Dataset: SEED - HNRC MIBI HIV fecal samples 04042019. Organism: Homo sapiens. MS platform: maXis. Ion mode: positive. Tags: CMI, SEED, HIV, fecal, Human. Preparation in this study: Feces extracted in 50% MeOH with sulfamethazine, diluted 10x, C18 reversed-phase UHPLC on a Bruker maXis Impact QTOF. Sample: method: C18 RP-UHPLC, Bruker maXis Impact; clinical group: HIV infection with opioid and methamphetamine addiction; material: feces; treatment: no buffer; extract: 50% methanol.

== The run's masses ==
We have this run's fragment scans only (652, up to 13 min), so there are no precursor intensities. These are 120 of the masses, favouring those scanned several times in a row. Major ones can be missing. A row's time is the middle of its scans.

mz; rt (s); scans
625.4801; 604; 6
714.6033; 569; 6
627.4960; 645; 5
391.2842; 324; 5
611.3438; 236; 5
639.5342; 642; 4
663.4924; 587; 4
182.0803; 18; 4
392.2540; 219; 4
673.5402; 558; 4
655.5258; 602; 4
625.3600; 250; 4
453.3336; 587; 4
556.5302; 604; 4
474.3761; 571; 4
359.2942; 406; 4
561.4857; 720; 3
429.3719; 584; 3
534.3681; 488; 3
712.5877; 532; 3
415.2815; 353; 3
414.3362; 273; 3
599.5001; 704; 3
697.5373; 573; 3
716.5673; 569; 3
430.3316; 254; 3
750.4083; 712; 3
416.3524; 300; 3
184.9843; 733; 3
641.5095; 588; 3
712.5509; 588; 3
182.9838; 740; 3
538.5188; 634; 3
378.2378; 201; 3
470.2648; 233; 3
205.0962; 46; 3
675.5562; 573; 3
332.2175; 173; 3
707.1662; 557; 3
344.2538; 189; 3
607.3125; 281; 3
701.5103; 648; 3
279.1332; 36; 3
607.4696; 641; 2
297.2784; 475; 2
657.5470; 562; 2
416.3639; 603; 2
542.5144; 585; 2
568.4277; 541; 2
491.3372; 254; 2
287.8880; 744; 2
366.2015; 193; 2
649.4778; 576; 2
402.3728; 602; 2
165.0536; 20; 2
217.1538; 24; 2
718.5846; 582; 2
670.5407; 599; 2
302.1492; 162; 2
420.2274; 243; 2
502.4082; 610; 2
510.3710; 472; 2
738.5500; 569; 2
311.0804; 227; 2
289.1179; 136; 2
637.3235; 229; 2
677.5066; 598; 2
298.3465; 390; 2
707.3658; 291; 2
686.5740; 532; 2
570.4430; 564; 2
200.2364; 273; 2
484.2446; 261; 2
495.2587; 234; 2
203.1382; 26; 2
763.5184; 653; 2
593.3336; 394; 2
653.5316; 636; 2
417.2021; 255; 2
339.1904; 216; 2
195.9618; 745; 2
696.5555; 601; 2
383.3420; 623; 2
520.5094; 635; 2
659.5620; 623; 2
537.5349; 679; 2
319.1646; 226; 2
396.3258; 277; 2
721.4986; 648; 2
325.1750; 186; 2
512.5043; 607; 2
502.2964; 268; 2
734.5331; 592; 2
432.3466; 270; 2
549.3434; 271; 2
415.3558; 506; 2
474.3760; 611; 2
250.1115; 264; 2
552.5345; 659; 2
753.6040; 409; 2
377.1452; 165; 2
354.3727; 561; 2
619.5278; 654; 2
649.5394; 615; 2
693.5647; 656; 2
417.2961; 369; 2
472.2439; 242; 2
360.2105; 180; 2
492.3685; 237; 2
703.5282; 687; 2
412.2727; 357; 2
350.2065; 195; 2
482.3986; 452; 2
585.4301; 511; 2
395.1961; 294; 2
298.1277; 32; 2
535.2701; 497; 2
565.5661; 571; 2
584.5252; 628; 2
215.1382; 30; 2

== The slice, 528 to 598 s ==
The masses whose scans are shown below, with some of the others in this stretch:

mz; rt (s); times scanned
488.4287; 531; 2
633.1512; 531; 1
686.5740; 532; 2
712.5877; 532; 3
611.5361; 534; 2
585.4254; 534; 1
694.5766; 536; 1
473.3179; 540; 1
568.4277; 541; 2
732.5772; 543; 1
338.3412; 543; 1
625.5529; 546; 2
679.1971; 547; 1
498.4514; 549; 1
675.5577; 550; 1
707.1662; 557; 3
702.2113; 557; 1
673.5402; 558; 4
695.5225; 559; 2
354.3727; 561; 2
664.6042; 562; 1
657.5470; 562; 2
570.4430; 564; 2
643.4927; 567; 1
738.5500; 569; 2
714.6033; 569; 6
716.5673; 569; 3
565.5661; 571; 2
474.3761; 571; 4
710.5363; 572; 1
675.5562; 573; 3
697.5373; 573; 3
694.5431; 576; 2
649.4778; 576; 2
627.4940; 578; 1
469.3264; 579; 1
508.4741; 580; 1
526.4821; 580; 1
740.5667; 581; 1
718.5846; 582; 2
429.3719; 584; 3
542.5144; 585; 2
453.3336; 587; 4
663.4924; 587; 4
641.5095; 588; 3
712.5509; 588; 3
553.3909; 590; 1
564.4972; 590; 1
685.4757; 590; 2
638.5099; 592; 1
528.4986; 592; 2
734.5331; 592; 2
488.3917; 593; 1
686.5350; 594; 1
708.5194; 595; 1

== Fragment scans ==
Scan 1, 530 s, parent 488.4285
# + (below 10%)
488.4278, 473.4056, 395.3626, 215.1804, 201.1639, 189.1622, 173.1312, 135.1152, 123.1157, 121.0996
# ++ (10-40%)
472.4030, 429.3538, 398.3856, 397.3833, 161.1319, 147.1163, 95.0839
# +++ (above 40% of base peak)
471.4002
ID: Precursor loses NH3 to 471.4002, C3H9N to 429.3538. By mass alone: 173.1312 C13H17+, 161.1319 C12H17+, 147.1163 C11H15+, 135.1152 C10H15+, 123.1157 C9H15+, 121.0996 C9H13+. No formula scored well. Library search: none.

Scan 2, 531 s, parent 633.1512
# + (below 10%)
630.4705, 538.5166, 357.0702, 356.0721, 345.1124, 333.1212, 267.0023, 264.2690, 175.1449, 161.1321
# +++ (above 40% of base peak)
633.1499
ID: Reads as siloxane background ion. This scan alone may not settle the call.

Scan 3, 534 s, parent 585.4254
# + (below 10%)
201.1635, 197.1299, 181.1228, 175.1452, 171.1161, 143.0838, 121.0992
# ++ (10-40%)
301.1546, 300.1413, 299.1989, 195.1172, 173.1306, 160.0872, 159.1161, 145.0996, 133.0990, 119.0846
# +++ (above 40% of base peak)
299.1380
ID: By mass alone: 173.1306 C13H17+, 171.1161 C13H15+, 159.1161 C12H15+, 145.0996 C11H13+, 143.0838 C11H11+, 119.0846 C9H11+. No formula scored well. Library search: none.

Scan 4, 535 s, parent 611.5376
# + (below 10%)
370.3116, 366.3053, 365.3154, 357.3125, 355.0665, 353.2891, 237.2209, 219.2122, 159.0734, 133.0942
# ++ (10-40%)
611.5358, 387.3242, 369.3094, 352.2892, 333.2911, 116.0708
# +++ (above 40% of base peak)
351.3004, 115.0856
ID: By mass alone: 115.0856 C5H11N2O+. No formula scored well. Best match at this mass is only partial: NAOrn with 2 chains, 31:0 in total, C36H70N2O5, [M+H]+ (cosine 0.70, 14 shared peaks).

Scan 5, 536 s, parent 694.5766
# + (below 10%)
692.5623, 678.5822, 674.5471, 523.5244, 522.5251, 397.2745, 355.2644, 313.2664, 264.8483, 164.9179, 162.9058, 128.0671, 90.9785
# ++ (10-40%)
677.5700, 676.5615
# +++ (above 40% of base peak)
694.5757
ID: Reads as inorganic or metal-containing ion.

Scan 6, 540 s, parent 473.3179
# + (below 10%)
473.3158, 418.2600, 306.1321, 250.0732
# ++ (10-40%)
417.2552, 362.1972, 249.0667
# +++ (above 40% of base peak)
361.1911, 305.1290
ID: Ion C29H46O3P+, likely [M+H]+ of C29H45O3P; structure open. Class: Benzene and substituted derivatives.
Candidates for C29H45O3P [M+H]+, with the chance of each: 25% CC(C)(C)c1ccc(OP(C)(=O)Oc2ccc(C(C)(C)C)cc2C(C)(C)C)c(C(C)(C)C)c1; 14% bis(2,4-ditert-butylphenyl) methyl phosphite, COP(Oc1ccc(C(C)(C)C)cc1C(C)(C)C)Oc1ccc(C(C)(C)C)cc1C(C)(C)C; 11% Cc1cc(C(C)(C)C)c(OP(O)Oc2ccc(C(C)(C)C)cc2C(C)(C)C)c(C(C)(C)C)c1; 50% other
Peak assignments: m/z 305.1290 C17H22O3P+ (loss of C12H24); m/z 361.1911 C21H30O3P+ (loss of C8H16); m/z 473.3158 precursor

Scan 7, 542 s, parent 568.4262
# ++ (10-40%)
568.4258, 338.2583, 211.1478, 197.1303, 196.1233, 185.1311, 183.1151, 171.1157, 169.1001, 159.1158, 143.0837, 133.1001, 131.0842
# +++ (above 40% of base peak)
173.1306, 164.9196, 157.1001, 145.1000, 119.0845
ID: By mass alone: 173.1306 C13H17+, 171.1157 C13H15+, 169.1001 C13H13+, 159.1158 C12H15+, 157.1001 C12H13+, 145.1000 C11H13+, 143.0837 C11H11+, 133.1001 C10H13+, 131.0842 C10H11+, 119.0845 C9H11+. No formula scored well. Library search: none.

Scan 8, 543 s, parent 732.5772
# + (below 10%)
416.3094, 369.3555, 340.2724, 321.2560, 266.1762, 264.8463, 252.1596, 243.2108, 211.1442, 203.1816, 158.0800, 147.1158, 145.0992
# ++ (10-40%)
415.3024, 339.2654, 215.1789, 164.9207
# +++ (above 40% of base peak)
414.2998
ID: By mass alone: 158.0800 C7H12NO3+, 147.1158 C11H15+, 145.0992 C11H13+. No formula scored well. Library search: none.

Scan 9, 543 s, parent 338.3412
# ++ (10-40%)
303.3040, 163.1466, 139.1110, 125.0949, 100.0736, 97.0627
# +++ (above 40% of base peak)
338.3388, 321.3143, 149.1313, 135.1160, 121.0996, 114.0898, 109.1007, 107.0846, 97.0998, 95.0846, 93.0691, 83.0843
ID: Ion C22H44NO+, likely [M+H]+ of C22H43NO; structure open. Class: Fatty Acyls.
Peak assignments: m/z 83.0843 C6H11+; m/z 93.0691 C7H9+; m/z 95.0846 C7H11+; m/z 97.0998 C7H13+; m/z 107.0846 C8H11+; m/z 109.1007 C8H13+; m/z 114.0898 C6H12NO+; m/z 121.0996 C9H13+; m/z 125.0949 C8H13O+; m/z 135.1160 C10H15+; m/z 139.1110 C9H15O+ (loss of C13H29N); m/z 149.1313 C11H17+; m/z 163.1466 C12H19+; m/z 303.3040 C22H39+ (loss of H2O + NH3); m/z 321.3143 C22H41O+ (loss of NH3); m/z 338.3388 precursor

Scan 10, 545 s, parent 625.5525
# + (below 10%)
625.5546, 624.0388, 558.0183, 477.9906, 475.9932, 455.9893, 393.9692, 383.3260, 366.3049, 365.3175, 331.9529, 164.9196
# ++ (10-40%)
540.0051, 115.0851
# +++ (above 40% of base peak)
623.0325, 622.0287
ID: Ion formula C37H73N2O5+; adduct and structure open. Much of the strong signal is not assigned to this ion.

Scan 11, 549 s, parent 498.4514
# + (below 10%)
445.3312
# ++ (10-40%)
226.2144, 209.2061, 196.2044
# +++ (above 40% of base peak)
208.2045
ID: Ion formula C30H60NO4+; adduct and structure open.
Peak assignments: m/z 196.2044 C13H26N+; m/z 208.2045 C14H26N+; m/z 226.2144 C14H28NO+

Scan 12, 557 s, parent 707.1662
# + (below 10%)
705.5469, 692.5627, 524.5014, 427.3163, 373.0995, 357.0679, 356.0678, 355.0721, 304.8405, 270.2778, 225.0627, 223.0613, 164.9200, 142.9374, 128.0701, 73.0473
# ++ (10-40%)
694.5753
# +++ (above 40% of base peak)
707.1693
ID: Reads as siloxane background ion. This scan alone may not settle the call.

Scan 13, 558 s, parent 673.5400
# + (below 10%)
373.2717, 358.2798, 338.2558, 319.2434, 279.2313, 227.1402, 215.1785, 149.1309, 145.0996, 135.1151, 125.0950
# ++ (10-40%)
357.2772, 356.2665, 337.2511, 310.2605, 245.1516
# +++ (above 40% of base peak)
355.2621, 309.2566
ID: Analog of *OC1CCC2(C)C(C1)CC(O)C1C2CC(O)C2(C)C(C(C)CCC(=O)O)CCC12 with * = one 12:1 acyl chain; mass difference +84.0939, +C6H12. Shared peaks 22, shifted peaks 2. Formula C42H72O6, [M+H]+. Treat the relationship as a lead only.
Peak assignments: m/z 145.0996 C11H13+; m/z 215.1785 C16H23+; m/z 227.1402 C16H19O+; m/z 245.1516 C16H21O2+; m/z 279.2313 C18H31O2+; m/z 309.2566 C23H33+; m/z 337.2511 C24H33O+; m/z 355.2621 C24H35O2+; m/z 357.2772 C24H37O2+; m/z 373.2717 C24H37O3+

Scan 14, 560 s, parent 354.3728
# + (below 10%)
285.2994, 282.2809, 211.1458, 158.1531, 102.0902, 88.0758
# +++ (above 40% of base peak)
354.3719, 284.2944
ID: Ion formula C23H48NO+; adduct and structure open. This scan alone may not settle the call.

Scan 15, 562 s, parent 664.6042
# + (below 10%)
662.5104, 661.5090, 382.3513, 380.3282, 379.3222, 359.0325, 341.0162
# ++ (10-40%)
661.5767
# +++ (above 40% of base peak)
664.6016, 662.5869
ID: Reads as inorganic or metal-containing ion.

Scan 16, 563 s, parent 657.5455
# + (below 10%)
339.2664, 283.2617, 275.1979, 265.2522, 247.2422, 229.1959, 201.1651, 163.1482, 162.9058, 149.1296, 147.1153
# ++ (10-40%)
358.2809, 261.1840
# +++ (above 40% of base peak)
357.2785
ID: Tentative composition C42H73O5+. This scan alone may not settle the call.

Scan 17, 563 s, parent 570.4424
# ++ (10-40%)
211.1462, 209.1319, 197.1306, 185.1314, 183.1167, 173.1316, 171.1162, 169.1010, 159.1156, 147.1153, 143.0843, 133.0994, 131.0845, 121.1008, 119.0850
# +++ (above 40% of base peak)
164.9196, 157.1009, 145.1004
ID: By mass alone: 173.1316 C13H17+, 171.1162 C13H15+, 159.1156 C12H15+, 147.1153 C11H15+, 145.1004 C11H13+, 143.0843 C11H11+, 133.0994 C10H13+, 131.0845 C10H11+, 121.1008 C9H13+, 119.0850 C9H11+. No formula scored well. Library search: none.

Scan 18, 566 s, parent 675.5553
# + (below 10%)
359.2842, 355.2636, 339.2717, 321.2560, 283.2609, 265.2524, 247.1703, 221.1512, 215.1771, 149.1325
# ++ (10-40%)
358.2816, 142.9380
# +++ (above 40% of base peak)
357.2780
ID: Ion C42H75O6+, likely [M+H]+ of C42H74O6; structure open. This scan alone may not settle the call.
Candidates for C42H74O6 [M+H]+, with the chance of each: 11% CCCCCCC(O)CCCCCCCCCCC(=O)OC1CCC2(C)C(C1)CC(O)C1C2CCC2(C)C(C(C)CCC(=O)O)CCC12 (in silico); 4% CCCCCCCCCCCCCCCCCC(=O)OC1CCC2(C)C(C1)CC(O)C1C2CC(O)C2(C)C(C(C)CCC(=O)O)CCC12; 85% other
Peak assignments: m/z 215.1771 C16H23+; m/z 221.1512 C14H21O2+; m/z 283.2609 C18H35O2+; m/z 321.2560 C24H33+; m/z 357.2780 C24H37O2+

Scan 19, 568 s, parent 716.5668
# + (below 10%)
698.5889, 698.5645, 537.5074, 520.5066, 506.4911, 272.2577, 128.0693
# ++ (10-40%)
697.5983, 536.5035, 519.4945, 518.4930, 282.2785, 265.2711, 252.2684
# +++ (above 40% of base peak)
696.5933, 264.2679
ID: Ion formula C40H78NO9+; adduct and structure open. This scan alone may not settle the call.

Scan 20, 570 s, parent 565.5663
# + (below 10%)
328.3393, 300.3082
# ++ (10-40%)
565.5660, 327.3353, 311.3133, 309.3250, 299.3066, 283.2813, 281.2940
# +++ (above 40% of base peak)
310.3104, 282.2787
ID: Tentative composition C36H73N2O2+. This spectrum alone may not be enough to confirm it.

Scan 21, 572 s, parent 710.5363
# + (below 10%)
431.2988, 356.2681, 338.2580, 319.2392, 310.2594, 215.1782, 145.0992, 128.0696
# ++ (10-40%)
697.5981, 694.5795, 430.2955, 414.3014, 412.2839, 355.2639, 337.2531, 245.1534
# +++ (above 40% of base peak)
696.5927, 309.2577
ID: Ion formula C44H72NO6+; adduct and structure open. This scan alone may not settle the call.

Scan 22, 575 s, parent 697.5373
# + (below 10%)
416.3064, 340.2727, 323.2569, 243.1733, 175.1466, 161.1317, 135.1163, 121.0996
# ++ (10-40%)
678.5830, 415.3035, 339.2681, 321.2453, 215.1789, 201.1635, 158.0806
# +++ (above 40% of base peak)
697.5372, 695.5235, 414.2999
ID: Elutes with scan 18, and the two masses fit one molecule, C42H74O6, as [M+H]+ there and [M+Na]+ here. Without that clue: Tentative composition C44H73O6+. This ion alone may not settle the call.

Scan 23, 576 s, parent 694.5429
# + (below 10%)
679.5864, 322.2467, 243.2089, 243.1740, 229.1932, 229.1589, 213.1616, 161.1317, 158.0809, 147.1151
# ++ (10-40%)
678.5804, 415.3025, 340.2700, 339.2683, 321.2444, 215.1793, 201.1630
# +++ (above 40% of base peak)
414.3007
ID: By mass alone: 161.1317 C12H17+, 147.1151 C11H15+. No formula scored well. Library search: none.

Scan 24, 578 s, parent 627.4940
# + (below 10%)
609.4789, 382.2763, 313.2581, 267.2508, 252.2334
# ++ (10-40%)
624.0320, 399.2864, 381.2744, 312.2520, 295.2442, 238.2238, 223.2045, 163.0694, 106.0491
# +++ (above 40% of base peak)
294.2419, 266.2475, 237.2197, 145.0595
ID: Ion C35H67N2O7+, likely [M+H]+ of C35H66N2O7; structure open. Class: Carboxylic acids and derivatives.
Candidates for C35H66N2O7 [M+H]+, with the chance of each: 16% NAGlySer 14:0/16:0, CCCCCCCCCCCCCC(=O)OC(CCCCCCCC)CCCCCCC(=O)NCC(=O)NC(CO)C(=O)O; 9% CCCCCCCCCCCCCC(=O)OC(CCCCCCCCCCCCC)CC(=O)NCC(=O)NC(CO)C(=O)O (in silico); 6% CC(C)CCCCCCCCCCC(=O)OC(CCCCCCCCCCC(C)C)CC(=O)NCC(=O)NC(CO)C(=O)O (in silico); 69% other
Peak assignments: m/z 106.0491 C3H8NO3+; m/z 145.0595 C5H9N2O3+; m/z 163.0694 C5H11N2O4+; m/z 223.2045 C15H27O+; m/z 237.2197 C16H29O+; m/z 294.2419 C18H32NO2+; m/z 312.2520 C18H34NO3+; m/z 609.4789 C35H65N2O6+ (loss of H2O)

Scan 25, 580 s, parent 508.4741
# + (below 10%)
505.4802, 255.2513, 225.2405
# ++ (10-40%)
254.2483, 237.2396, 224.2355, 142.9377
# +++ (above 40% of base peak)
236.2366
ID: Tentative composition C32H62NO3+. This ion alone may not settle the call.
Peak assignments: m/z 224.2355 C15H30N+; m/z 236.2366 C16H30N+

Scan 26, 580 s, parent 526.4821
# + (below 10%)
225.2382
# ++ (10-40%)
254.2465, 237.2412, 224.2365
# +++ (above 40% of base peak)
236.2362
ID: Ion formula C32H64NO4+; adduct and structure open.
Peak assignments: m/z 224.2365 C15H30N+; m/z 236.2362 C16H30N+; m/z 254.2465 C16H32NO+

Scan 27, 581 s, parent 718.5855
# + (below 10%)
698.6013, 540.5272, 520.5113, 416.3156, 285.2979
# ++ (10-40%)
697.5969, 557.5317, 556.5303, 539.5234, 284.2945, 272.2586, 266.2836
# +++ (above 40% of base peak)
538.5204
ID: Ion formula C40H80NO9+; adduct and structure open.

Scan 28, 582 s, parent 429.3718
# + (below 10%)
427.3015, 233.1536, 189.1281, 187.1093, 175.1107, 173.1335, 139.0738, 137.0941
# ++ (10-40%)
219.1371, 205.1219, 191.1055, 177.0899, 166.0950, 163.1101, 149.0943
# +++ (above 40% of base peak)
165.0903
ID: Ion formula C29H49O2+; adduct and structure open.
Peak assignments: m/z 139.0738 C8H11O2+; m/z 149.0943 C10H13O+; m/z 163.1101 C11H15O+; m/z 165.0903 C10H13O2+; m/z 175.1107 C12H15O+; m/z 177.0899 C11H13O2+; m/z 191.1055 C12H15O2+; m/z 205.1219 C13H17O2+; m/z 219.1371 C14H19O2+

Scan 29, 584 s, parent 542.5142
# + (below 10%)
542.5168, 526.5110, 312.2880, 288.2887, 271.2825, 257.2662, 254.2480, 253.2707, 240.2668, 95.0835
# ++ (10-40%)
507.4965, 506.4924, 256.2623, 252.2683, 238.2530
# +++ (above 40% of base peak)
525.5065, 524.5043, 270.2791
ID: Ion formula C33H68NO4+; adduct and structure open. This scan alone may not settle the call.

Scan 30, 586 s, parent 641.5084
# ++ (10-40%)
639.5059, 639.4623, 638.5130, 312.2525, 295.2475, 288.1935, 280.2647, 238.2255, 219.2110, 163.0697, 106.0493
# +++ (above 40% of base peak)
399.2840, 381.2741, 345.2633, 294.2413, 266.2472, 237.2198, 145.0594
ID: Ion C36H69N2O7+, likely [M+H]+ of C36H68N2O7; structure open.
Candidates for C36H68N2O7 [M+H]+, with the chance of each: 21% Topostin D (D640), CCCCCCCCCCCCCC(CC(=O)NCC(=O)NC(CO)C(=O)O)OC(=O)CCCCCCCCCCCC(C)C; 20% CC(C)CCCCCCCCCCCC(=O)OC(CCCCCCCCCCC(C)C)CC(=O)NCC(=O)NC(CO)C(=O)O; 13% NAGlySer 15:0/16:0, CCCCCCCCCCCCCCC(=O)OC(CCCCCCCC)CCCCCCC(=O)NCC(=O)NC(CO)C(=O)O; 46% other
Peak assignments: m/z 106.0493 C3H8NO3+; m/z 145.0594 C5H9N2O3+; m/z 163.0697 C5H11N2O4+; m/z 237.2198 C16H29O+; m/z 266.2472 C17H32NO+; m/z 288.1935 C18H26NO2+; m/z 294.2413 C18H32NO2+; m/z 312.2525 C18H34NO3+; m/z 345.2633 C22H35NO2+•; m/z 399.2840 C21H39N2O5+

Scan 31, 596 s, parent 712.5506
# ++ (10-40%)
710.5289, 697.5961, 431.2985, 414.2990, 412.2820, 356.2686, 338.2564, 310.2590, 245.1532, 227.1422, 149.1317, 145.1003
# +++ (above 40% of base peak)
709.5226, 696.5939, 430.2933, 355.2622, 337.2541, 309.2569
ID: Ion C44H74NO6+, likely [M+H]+ of C44H73NO6; structure open.
Candidates for C44H73NO6 [M+H]+, with the chance of each: 16% CCCCCCCCC=CCCCCCCCC(=O)OC1CCC2(C)C(CCC3C2CC(=O)C2(C)C(C(C)CCC(=O)NCC(=O)O)CCC32)C1 (in silico); 84% other
Peak assignments: m/z 145.1003 C11H13+; m/z 149.1317 C11H17+; m/z 227.1422 C16H19O+; m/z 309.2569 C23H33+; m/z 337.2541 C17H37O6+; m/z 355.2622 C24H35O2+; m/z 356.2686 C24H36O2+•; m/z 412.2820 C26H38NO3+; m/z 414.2990 C26H40NO3+; m/z 430.2933 C26H40NO4+

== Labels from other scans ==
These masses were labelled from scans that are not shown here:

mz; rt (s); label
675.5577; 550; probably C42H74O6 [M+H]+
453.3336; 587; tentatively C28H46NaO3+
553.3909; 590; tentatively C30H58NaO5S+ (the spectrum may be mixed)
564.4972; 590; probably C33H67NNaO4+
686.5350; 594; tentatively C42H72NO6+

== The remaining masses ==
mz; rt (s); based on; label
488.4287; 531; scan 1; unlabelled
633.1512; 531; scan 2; probably a siloxane background ion
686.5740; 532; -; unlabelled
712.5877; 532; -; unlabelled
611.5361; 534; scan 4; unlabelled
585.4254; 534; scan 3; unlabelled
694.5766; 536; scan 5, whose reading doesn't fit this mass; unlabelled
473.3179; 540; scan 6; probably C29H45O3P [M+H]+
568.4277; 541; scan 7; unlabelled
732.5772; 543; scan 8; unlabelled
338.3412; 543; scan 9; probably C22H43NO [M+H]+
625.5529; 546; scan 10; probably C37H73N2O5+ (the spectrum may be mixed)
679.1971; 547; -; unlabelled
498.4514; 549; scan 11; C30H60NO4+
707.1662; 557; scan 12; probably a siloxane background ion
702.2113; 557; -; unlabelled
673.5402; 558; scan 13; probably C42H72O6 [M+H]+
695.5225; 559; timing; probably [M+Na]+ of the molecule that gives 673.5402 (C42H72O6)
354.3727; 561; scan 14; probably C23H48NO+
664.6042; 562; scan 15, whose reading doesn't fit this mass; unlabelled
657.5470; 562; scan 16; tentatively C42H73O5+
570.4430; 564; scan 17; unlabelled
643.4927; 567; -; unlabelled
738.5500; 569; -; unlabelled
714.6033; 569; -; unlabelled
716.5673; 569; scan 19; probably C40H78NO9+
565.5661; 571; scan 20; tentatively C36H73N2O2+
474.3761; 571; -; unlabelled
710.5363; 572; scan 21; probably C44H72NO6+
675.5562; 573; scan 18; probably C42H74O6 [M+H]+
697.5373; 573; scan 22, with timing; tentatively C44H73O6+, though it may just be [M+Na]+ of the molecule that gives 675.5562 (C42H74O6)
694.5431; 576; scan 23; unlabelled
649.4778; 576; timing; probably [M+Na]+ of the molecule that gives 627.4940 (C35H66N2O7)
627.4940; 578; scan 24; probably C35H66N2O7 [M+H]+
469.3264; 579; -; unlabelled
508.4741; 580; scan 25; tentatively C32H62NO3+
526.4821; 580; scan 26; C32H64NO4+
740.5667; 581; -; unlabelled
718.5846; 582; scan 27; probably C40H80NO9+
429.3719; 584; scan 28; C29H49O2+
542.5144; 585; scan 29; probably C33H68NO4+
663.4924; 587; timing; probably [M+Na]+ of the molecule that gives 641.5095 (C36H68N2O7)
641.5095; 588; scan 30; probably C36H68N2O7 [M+H]+
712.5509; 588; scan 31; probably C44H73NO6 [M+H]+
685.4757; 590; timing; probably [M+2Na-H]+ of the molecule that gives 641.5095 (C36H68N2O7)
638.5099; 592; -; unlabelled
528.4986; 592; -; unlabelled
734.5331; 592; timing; probably [M+Na]+ of the molecule that gives 712.5509 (C44H73NO6)
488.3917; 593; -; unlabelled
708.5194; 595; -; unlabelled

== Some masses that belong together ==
- At 558 s, 2 masses probably come from one molecule, C42H72O6: 673.5402 [M+H]+ and 695.5225 [M+Na]+.
- At 578 s, 2 masses probably come from one molecule, C35H66N2O7: 627.4940 [M+H]+ and 649.4778 [M+Na]+.
- At 588 s, 3 masses probably come from one molecule, C36H68N2O7: 641.5095 [M+H]+, 663.4924 [M+Na]+ and 685.4757 [M+2Na-H]+.
- At 588 s, 2 masses probably come from one molecule, C44H73NO6: 712.5509 [M+H]+ and 734.5331 [M+Na]+.